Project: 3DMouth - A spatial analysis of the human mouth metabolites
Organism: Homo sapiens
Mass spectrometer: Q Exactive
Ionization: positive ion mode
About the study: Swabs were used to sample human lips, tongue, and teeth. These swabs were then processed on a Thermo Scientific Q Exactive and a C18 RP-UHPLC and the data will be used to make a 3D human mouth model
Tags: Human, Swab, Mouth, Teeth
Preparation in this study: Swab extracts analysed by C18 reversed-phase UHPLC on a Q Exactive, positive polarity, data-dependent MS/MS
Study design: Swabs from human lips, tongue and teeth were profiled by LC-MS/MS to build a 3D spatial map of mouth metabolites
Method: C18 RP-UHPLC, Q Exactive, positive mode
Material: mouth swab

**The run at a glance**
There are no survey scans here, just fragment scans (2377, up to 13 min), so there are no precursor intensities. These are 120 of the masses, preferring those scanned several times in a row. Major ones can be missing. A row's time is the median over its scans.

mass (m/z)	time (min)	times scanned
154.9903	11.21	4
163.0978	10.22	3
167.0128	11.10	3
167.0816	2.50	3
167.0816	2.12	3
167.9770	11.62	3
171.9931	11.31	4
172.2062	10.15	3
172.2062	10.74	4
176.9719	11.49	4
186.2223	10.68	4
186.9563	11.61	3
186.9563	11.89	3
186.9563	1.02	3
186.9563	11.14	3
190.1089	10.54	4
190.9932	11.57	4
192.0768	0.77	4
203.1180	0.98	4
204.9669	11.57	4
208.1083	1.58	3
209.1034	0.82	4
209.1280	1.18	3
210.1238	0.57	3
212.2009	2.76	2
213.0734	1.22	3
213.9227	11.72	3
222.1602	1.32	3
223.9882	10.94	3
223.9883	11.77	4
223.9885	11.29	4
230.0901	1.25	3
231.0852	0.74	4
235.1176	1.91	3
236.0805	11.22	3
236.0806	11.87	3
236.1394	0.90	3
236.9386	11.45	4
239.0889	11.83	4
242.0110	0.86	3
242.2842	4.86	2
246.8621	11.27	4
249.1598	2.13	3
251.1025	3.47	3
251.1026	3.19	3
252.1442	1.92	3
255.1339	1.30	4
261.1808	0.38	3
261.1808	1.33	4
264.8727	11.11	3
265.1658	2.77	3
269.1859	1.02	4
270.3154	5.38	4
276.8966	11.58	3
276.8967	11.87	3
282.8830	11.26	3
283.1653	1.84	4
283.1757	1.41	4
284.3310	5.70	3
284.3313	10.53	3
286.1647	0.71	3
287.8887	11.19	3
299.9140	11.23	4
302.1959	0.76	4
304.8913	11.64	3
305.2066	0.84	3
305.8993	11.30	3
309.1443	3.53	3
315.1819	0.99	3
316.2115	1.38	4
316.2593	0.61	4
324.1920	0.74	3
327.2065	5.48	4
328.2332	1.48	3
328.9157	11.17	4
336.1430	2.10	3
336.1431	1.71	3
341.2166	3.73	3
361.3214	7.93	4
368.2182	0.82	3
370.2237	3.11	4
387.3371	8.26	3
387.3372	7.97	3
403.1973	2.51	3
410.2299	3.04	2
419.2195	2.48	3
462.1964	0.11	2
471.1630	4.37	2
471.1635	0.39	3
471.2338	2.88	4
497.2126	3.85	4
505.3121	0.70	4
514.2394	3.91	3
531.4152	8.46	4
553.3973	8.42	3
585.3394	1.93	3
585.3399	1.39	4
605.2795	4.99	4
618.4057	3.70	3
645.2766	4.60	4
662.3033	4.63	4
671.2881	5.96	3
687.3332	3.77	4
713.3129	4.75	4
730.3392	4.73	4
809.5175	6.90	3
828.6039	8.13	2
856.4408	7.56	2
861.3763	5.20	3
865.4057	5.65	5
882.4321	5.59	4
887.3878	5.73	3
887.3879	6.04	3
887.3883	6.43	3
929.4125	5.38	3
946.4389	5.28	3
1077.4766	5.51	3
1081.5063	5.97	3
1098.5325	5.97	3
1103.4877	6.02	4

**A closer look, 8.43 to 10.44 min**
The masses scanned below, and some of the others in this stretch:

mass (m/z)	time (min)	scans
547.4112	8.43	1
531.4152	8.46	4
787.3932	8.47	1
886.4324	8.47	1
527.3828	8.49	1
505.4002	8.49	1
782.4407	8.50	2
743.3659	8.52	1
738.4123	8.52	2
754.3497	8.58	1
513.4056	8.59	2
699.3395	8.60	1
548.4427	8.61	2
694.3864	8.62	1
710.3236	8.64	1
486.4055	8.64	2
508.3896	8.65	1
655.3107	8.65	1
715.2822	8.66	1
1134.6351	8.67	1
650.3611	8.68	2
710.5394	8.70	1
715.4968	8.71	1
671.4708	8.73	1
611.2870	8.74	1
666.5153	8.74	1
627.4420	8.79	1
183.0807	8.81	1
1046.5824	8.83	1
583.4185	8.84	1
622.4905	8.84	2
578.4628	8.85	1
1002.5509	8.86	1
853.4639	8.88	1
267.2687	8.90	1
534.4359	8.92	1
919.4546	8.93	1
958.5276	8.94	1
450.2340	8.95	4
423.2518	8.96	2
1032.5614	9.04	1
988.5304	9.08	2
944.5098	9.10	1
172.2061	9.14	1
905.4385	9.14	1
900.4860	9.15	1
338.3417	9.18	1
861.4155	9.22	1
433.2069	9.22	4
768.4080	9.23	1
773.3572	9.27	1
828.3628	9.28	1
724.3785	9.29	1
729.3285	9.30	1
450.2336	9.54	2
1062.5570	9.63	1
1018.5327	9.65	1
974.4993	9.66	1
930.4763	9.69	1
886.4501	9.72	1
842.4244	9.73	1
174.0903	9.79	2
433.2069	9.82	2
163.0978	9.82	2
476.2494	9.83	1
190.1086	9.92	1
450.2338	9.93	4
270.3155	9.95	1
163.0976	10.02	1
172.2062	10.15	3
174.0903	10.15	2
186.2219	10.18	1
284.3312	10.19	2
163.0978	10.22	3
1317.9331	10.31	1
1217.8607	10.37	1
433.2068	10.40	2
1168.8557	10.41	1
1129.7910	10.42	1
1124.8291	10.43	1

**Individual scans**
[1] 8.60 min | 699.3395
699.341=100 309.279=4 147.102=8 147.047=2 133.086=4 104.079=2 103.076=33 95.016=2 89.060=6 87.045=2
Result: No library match. Formula: undetermined. Fragments with one fitting formula: 89.060 C4H9O2+, 87.045 C4H7O2+. Often a marker: 89.060 (polyethylene glycol unit); isomers are possible.

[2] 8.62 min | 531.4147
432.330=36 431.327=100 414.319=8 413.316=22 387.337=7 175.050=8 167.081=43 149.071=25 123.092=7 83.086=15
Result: C32H55N2O4+; most likely C32H54N2O4 as [M+H]+. No structure assigned.
Annotated peaks:
  83.086 C6H11+
  123.092 C7H11N2+
  149.071 C8H9N2O+
  167.081 C8H11N2O2+
  175.050 C9H7N2O2+
  387.337 C25H43N2O+
  413.316 C26H41N2O2+
  431.327 C26H43N2O3+

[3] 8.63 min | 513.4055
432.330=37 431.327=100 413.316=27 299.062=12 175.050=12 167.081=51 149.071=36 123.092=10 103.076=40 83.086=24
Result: Best ion formula, uncertain: C32H53N2O3+.
Annotated peaks:
  83.086 C6H11+
  103.076 C5H11O2+
  123.092 C7H11N2+
  149.071 C8H9N2O+
  167.081 C8H11N2O2+
  175.050 C9H7N2O2+
  413.316 C26H41N2O2+
  431.327 C26H43N2O3+ loss of C6H10

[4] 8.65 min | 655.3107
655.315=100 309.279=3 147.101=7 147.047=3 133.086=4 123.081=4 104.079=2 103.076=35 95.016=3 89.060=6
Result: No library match. Formula: undetermined. Fragments with one fitting formula: 89.060 C4H9O2+. Often a marker: 89.060 (polyethylene glycol unit); isomers are possible.

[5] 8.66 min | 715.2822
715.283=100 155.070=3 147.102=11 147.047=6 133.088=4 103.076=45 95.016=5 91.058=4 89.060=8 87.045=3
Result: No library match. Formula: undetermined. Fragments with one fitting formula: 89.060 C4H9O2+, 87.045 C4H7O2+. Often a marker: 89.060 (polyethylene glycol unit); isomers are possible.

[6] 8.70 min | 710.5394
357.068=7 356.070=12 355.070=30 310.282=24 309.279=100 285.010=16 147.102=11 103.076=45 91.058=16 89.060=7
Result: Best ion formula, uncertain: C37H76NO11+.
Structure candidates for C37H72O11 [M+NH4]+, most likely first:
  CCCCCCCCC=CCCCCCCCC(=O)OCCOCCOCCOCCOCCOCCOCCOCCOCCOC (in silico), p=0.13
  something else, p=0.87
Annotated peaks:
  103.076 C5H11O2+
  147.102 C7H15O3+
  309.279 C20H37O2+

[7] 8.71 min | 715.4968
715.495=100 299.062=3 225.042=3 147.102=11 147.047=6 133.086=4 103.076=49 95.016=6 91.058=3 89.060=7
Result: Best ion formula, uncertain: C37H72NaO11+.
Structure candidates for C37H72O11 [M+Na]+, most likely first:
  CCCCCCCCC=CCCCCCCCC(=O)OCCOCCOCCOCCOCCOCCOCCOCCOCCOC (in silico), p=0.15
  something else, p=0.85
Annotated peaks:
  103.076 C5H11O2+
  147.102 C7H15O3+
  225.042 C10H9O6+
  715.495 C37H72NaO11+ (precursor)

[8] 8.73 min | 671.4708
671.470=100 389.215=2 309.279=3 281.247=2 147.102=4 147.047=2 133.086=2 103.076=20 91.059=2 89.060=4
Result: Best ion formula, uncertain: C35H68NaO10+.
Structure candidates for C35H68O10 [M+Na]+, most likely first:
  CCCCCCCCC=CCCCCCCCC(=O)OCCOCCOCCOCCOCCOCCOCCOCCOC (in silico), p=0.15
  something else, p=0.85
Annotated peaks:
  103.076 C5H11O2+
  147.102 C7H15O3+
  671.470 C35H68NaO10+ (precursor)

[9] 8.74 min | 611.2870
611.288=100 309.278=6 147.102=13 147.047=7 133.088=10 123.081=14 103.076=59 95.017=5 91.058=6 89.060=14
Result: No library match. Formula: undetermined. Fragments with one fitting formula: 89.060 C4H9O2+. Often a marker: 89.060 (polyethylene glycol unit); isomers are possible.

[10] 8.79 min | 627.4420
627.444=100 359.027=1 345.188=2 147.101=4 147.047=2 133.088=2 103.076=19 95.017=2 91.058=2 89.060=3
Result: Best ion formula, uncertain: C33H64NaO9+.
Structure candidates for C33H64O9 [M+Na]+, most likely first:
  CCCCCCCCC=CCCCCCCCC(=O)OCCOCCOCCOCCOCCOCCOCCOC (in silico), p=0.15
  something else, p=0.85
Annotated peaks:
  103.076 C5H11O2+
  147.101 C7H15O3+
  627.444 C33H64NaO9+ (precursor)

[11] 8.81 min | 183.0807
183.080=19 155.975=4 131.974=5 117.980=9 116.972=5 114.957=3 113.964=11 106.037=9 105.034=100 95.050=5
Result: Likely Benzophenone, O=C(c1ccccc1)c1ccccc1 (C13H10O, [M+H]+). Class: Benzene and substituted derivatives.
Structure candidates for C13H10O [M+H]+, most likely first:
  Benzophenone, O=C(c1ccccc1)c1ccccc1, p=0.78
  something else, p=0.22
Annotated peaks:
  95.050 C6H7O+ loss of C7H4
  105.034 C7H5O+ benzoyl
  183.080 C13H11O+ (precursor)

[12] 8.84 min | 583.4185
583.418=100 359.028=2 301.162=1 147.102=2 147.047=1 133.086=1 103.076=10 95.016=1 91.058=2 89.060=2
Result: C31H60NaO8+; most likely C31H60O8 as [M+Na]+. No structure assigned.
Structure candidates for C31H60O8 [M+Na]+, most likely first:
  CCCCCCCCC=CCCCCCCCC(=O)OCCOCCOCCOCCOCCOCCOC (in silico), p=0.19
  something else, p=0.81
Annotated peaks:
  103.076 C5H11O2+
  147.102 C7H15O3+
  583.418 C31H60NaO8+ (precursor)

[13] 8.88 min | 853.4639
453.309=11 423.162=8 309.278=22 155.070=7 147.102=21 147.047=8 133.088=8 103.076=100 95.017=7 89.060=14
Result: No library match. Formula: undetermined. Fragments with one fitting formula: 89.060 C4H9O2+.

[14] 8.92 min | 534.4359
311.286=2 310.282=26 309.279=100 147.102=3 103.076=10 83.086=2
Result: C29H60NO7+; most likely C29H56O7 as [M+NH4]+. No structure assigned. Some main peaks are unassigned, so the spectrum may be mixed.

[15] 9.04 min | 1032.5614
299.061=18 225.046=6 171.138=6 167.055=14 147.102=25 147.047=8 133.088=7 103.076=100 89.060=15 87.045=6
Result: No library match. Formula: undetermined. Fragments with one fitting formula: 89.060 C4H9O2+, 87.045 C4H7O2+. Often a marker: 89.060 (polyethylene glycol unit); isomers are possible.

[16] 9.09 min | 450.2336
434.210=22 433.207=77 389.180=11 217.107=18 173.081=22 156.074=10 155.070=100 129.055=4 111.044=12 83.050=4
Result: Likely 1,4,7,14,17,20-hexaoxacyclohexacosane-8,13,21,26-tetrone, O=C1CCCCC(=O)OCCOCCOC(=O)CCCCC(=O)OCCOCCO1 (C20H32O10, [M+NH4]+). Class: Carboxylic acids and derivatives.
Structure candidates for C20H32O10 [M+NH4]+, most likely first:
  1,4,7,14,17,20-hexaoxacyclohexacosane-8,13,21,26-tetrone, O=C1CCCCC(=O)OCCOCCOC(=O)CCCCC(=O)OCCOCCO1, p=0.74
  something else, p=0.26
Annotated peaks:
  83.050 C5H7O+
  111.044 C6H7O2+
  217.107 C10H17O5+
  389.180 C18H29O9+ loss of C2H7NO
  433.207 C20H33O10+ loss of NH3

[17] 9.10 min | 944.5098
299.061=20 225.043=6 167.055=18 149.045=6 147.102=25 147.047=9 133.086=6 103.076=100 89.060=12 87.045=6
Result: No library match. Formula: undetermined. Fragments with one fitting formula: 89.060 C4H9O2+, 87.045 C4H7O2+.

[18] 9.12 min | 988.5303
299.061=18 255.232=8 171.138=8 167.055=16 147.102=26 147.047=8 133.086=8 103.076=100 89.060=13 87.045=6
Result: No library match. Formula: undetermined. Fragments with one fitting formula: 89.060 C4H9O2+, 87.045 C4H7O2+.

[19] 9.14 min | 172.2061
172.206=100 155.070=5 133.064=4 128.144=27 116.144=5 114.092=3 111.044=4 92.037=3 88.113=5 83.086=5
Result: C11H26N+; most likely C11H25N as [M+H]+. No structure assigned. Class: Organonitrogen compounds.
Annotated peaks:
  83.086 C6H11+
  88.113 C5H14N+ loss of C6H12
  116.144 C7H18N+ loss of C4H8
  128.144 C8H18N+ loss of C3H8
  172.206 C11H26N+ (precursor)

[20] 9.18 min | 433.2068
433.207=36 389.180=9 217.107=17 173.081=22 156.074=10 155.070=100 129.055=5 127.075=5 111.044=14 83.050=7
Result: Tentatively 1,4,7,14,17,20-hexaoxacyclohexacosane-8,13,21,26-tetrone, O=C1CCCCC(=O)OCCOCCOC(=O)CCCCC(=O)OCCOCCO1 (C20H32O10, [M+H]+). Class: Carboxylic acids and derivatives.
Structure candidates for C20H32O10 [M+H]+, most likely first:
  1,4,7,14,17,20-hexaoxacyclohexacosane-8,13,21,26-tetrone, O=C1CCCCC(=O)OCCOCCOC(=O)CCCCC(=O)OCCOCCO1, p=0.67
  something else, p=0.33
Annotated peaks:
  83.050 C5H7O+
  111.044 C6H7O2+
  127.075 C7H11O2+
  129.055 C6H9O3+
  217.107 C10H17O5+
  389.180 C18H29O9+ loss of C2H4O
  433.207 C20H33O10+ (precursor)

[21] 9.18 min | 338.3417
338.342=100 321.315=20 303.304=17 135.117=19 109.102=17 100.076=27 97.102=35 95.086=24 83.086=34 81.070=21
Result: C22H44NO+; most likely C22H43NO as [M+H]+. No structure assigned. Class: Fatty Acyls.
Annotated peaks:
  81.070 C6H9+
  83.086 C6H11+
  95.086 C7H11+
  97.102 C7H13+
  100.076 C5H10NO+
  109.102 C8H13+
  135.117 C10H15+
  303.304 C22H39+ loss of H2O + NH3
  321.315 C22H41O+ loss of NH3
  338.342 C22H44NO+ (precursor)

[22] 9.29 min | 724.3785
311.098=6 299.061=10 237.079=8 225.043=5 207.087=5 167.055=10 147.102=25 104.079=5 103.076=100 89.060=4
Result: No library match. Formula candidates: C30H62NO16S+ 0.28; C33H58NO16+ 0.26.

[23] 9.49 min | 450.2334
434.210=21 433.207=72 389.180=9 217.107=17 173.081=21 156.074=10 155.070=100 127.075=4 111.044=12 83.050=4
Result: Likely 1,4,7,14,17,20-hexaoxacyclohexacosane-8,13,21,26-tetrone, O=C1CCCCC(=O)OCCOCCOC(=O)CCCCC(=O)OCCOCCO1 (C20H32O10, [M+NH4]+). Class: Carboxylic acids and derivatives.
Structure candidates for C20H32O10 [M+NH4]+, most likely first:
  1,4,7,14,17,20-hexaoxacyclohexacosane-8,13,21,26-tetrone, O=C1CCCCC(=O)OCCOCCOC(=O)CCCCC(=O)OCCOCCO1, p=0.74
  something else, p=0.26
Annotated peaks:
  83.050 C5H7O+
  111.044 C6H7O2+
  217.107 C10H17O5+
  389.180 C18H29O9+ loss of C2H7NO
  433.207 C20H33O10+ loss of NH3

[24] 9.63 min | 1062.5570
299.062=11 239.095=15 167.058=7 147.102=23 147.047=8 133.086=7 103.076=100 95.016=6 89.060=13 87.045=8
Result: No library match. Formula: undetermined. Fragments with one fitting formula: 89.060 C4H9O2+, 87.045 C4H7O2+.

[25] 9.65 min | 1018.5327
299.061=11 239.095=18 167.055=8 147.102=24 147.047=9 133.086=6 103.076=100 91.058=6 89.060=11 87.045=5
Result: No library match. Formula: undetermined. Fragments with one fitting formula: 89.060 C4H9O2+, 87.045 C4H7O2+.

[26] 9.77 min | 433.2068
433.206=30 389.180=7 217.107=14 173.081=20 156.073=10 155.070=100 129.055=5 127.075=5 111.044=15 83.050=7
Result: Tentatively 1,4,7,14,17,20-hexaoxacyclohexacosane-8,13,21,26-tetrone, O=C1CCCCC(=O)OCCOCCOC(=O)CCCCC(=O)OCCOCCO1 (C20H32O10, [M+H]+). Class: Carboxylic acids and derivatives.
Structure candidates for C20H32O10 [M+H]+, most likely first:
  1,4,7,14,17,20-hexaoxacyclohexacosane-8,13,21,26-tetrone, O=C1CCCCC(=O)OCCOCCOC(=O)CCCCC(=O)OCCOCCO1, p=0.67
  something else, p=0.33
Annotated peaks:
  83.050 C5H7O+
  111.044 C6H7O2+
  127.075 C7H11O2+
  129.055 C6H9O3+
  217.107 C10H17O5+
  389.180 C18H29O9+ loss of C2H4O
  433.206 C20H33O10+ (precursor)

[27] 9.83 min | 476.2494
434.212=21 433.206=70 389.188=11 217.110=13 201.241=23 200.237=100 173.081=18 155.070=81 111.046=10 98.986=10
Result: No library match. Formula candidates: C22H38NO10+ 0.32. Fragments with one fitting formula: 111.046 C6H7O2+.

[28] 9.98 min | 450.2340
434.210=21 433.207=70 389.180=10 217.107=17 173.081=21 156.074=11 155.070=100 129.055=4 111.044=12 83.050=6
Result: Likely 1,4,7,14,17,20-hexaoxacyclohexacosane-8,13,21,26-tetrone, O=C1CCCCC(=O)OCCOCCOC(=O)CCCCC(=O)OCCOCCO1 (C20H32O10, [M+NH4]+). Class: Carboxylic acids and derivatives.
Structure candidates for C20H32O10 [M+NH4]+, most likely first:
  1,4,7,14,17,20-hexaoxacyclohexacosane-8,13,21,26-tetrone, O=C1CCCCC(=O)OCCOCCOC(=O)CCCCC(=O)OCCOCCO1, p=0.74
  something else, p=0.26
Annotated peaks:
  83.050 C5H7O+
  111.044 C6H7O2+
  217.107 C10H17O5+
  389.180 C18H29O9+ loss of C2H7NO
  433.207 C20H33O10+ loss of NH3

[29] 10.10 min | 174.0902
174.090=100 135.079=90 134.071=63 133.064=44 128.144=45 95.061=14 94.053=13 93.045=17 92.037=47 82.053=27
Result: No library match. Formula: undetermined.

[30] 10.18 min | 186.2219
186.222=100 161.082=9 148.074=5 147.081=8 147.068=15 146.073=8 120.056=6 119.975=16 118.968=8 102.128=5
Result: Best ion formula, uncertain: C12H28N+. May be an in-source fragment.

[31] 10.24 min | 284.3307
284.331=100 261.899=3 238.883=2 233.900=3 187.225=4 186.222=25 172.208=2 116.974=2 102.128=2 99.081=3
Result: Best ion formula, uncertain: C19H42N+. A better scan would help confirm this.
Annotated peaks:
  102.128 C6H16N+
  172.208 C11H26N+
  186.222 C12H28N+ loss of C7H14
  284.331 C19H42N+ (precursor)

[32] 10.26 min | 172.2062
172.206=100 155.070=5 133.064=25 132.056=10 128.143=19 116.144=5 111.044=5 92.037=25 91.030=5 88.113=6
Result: Best ion formula, uncertain: C11H26N+. The call may need more than this one scan.

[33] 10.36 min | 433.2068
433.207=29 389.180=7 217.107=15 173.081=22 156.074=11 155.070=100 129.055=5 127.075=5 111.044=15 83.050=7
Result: Tentatively 1,4,7,14,17,20-hexaoxacyclohexacosane-8,13,21,26-tetrone, O=C1CCCCC(=O)OCCOCCOC(=O)CCCCC(=O)OCCOCCO1 (C20H32O10, [M+H]+). Class: Carboxylic acids and derivatives.
Structure candidates for C20H32O10 [M+H]+, most likely first:
  1,4,7,14,17,20-hexaoxacyclohexacosane-8,13,21,26-tetrone, O=C1CCCCC(=O)OCCOCCOC(=O)CCCCC(=O)OCCOCCO1, p=0.67
  something else, p=0.33
Annotated peaks:
  83.050 C5H7O+
  111.044 C6H7O2+
  127.075 C7H11O2+
  129.055 C6H9O3+
  217.107 C10H17O5+
  389.180 C18H29O9+ loss of C2H4O
  433.207 C20H33O10+ (precursor)

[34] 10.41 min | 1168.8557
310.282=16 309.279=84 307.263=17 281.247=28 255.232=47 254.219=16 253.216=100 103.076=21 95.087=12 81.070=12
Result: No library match. Formula: undetermined. Fragments with one fitting formula: 95.087 C7H11+, 81.070 C6H9+.

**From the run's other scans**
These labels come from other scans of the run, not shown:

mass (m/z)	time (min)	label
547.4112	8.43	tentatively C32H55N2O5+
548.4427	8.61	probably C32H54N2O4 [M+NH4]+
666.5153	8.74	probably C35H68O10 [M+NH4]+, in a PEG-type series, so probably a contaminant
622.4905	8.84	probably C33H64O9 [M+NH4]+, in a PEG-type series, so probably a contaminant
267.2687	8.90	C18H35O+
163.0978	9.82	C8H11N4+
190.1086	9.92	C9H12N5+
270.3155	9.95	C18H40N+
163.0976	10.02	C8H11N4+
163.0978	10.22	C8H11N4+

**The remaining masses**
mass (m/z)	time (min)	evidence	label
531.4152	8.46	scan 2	probably C32H54N2O4 [M+H]+
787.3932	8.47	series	probably an ethoxylated polymer, one of a series with steps of C2H4O
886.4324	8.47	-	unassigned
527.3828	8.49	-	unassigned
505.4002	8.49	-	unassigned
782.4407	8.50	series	probably an ethoxylated polymer, one of a series with steps of C2H4O
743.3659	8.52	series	probably an ethoxylated polymer, one of a series with steps of C2H4O
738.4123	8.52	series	probably an ethoxylated polymer, one of a series with steps of C2H4O
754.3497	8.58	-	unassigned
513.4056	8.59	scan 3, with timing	probably [M+H-H2O]+ of the molecule that gives 548.4427 (C32H54N2O4)
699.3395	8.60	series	probably an ethoxylated polymer, one of a series with steps of C2H4O
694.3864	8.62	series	probably an ethoxylated polymer, one of a series with steps of C2H4O
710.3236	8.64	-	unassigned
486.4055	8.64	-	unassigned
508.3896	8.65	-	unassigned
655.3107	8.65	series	probably an ethoxylated polymer, one of a series with steps of C2H4O
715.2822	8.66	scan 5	unassigned
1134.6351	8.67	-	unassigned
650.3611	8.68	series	probably an ethoxylated polymer, one of a series with steps of C2H4O
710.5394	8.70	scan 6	tentatively C37H76NO11+, in a PEG-type series, so probably a contaminant
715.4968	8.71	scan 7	tentatively C37H72NaO11+
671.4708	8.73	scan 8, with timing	probably [M+Na]+ of the molecule that gives 666.5153 (C35H68O10), in a PEG-type series, so probably a contaminant
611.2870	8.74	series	probably an ethoxylated polymer, one of a series with steps of C2H4O
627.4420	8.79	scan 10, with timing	probably [M+Na]+ of the molecule that gives 622.4905 (C33H64O9), in a PEG-type series, so probably a contaminant
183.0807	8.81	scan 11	likely Benzophenone, C13H10O [M+H]+, usually a lab contaminant
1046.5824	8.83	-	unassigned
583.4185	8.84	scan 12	probably C31H60O8 [M+Na]+
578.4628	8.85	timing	probably [M+NH4]+ of the molecule that gives 583.4185 (C31H60O8)
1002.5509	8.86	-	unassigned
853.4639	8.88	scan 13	unassigned
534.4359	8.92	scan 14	probably C29H56O7 [M+NH4]+ (the spectrum may be mixed), in a PEG-type series, so probably a contaminant
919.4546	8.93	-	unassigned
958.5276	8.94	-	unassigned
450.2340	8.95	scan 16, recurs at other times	likely 1,4,7,14,17,20-hexaoxacyclohexacosane-8,13,21,26-tetrone, C20H32O10 [M+NH4]+, usually a lab contaminant (perhaps background, or a peak's tail)
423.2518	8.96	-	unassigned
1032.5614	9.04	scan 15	unassigned
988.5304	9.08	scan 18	unassigned
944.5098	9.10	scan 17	unassigned
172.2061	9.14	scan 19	probably C11H25N [M+H]+
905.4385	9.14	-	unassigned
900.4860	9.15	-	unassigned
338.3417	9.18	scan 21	probably C22H43NO [M+H]+
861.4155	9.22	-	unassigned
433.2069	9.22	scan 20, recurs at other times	tentatively 1,4,7,14,17,20-hexaoxacyclohexacosane-8,13,21,26-tetrone, C20H32O10 [M+H]+, usually a lab contaminant (perhaps background, or a peak's tail)
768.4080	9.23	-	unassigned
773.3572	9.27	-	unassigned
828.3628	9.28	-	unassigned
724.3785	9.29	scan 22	unassigned
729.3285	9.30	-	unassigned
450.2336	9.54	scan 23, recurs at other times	likely 1,4,7,14,17,20-hexaoxacyclohexacosane-8,13,21,26-tetrone, C20H32O10 [M+NH4]+, usually a lab contaminant (perhaps background, or a peak's tail)
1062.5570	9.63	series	probably an ethoxylated polymer, one of a series with steps of C2H4O
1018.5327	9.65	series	probably an ethoxylated polymer, one of a series with steps of C2H4O
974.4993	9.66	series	probably an ethoxylated polymer, one of a series with steps of C2H4O
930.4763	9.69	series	probably an ethoxylated polymer, one of a series with steps of C2H4O
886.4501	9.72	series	probably an ethoxylated polymer, one of a series with steps of C2H4O
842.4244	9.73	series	probably an ethoxylated polymer, one of a series with steps of C2H4O
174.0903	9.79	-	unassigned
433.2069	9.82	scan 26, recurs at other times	tentatively 1,4,7,14,17,20-hexaoxacyclohexacosane-8,13,21,26-tetrone, C20H32O10 [M+H]+, usually a lab contaminant (perhaps background, or a peak's tail)
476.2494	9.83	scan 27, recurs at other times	unassigned (perhaps background, or a peak's tail)
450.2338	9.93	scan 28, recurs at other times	likely 1,4,7,14,17,20-hexaoxacyclohexacosane-8,13,21,26-tetrone, C20H32O10 [M+NH4]+, usually a lab contaminant (perhaps background, or a peak's tail)
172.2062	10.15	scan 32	tentatively C11H26N+
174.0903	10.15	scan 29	unassigned
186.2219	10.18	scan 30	tentatively C12H28N+
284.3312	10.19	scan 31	tentatively C19H42N+
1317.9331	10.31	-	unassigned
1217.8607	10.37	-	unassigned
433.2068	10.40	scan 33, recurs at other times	tentatively 1,4,7,14,17,20-hexaoxacyclohexacosane-8,13,21,26-tetrone, C20H32O10 [M+H]+, usually a lab contaminant (perhaps background, or a peak's tail)
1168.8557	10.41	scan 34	unassigned
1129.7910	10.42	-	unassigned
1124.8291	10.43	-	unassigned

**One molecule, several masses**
- At 8.61 min, 2 masses probably come from one molecule, C32H54N2O4: 548.4427 [M+NH4]+ and 513.4056 [M+H-H2O]+.
- At 8.74 min, 2 masses probably come from one molecule, C35H68O10, in a PEG-type series, so probably a contaminant: 666.5153 [M+NH4]+ and 671.4708 [M+Na]+.
- At 8.84 min, 2 masses probably come from one molecule, C31H60O8: 583.4185 [M+Na]+ and 578.4628 [M+NH4]+.
- At 8.84 min, 2 masses probably come from one molecule, C33H64O9, in a PEG-type series, so probably a contaminant: 622.4905 [M+NH4]+ and 627.4420 [M+Na]+.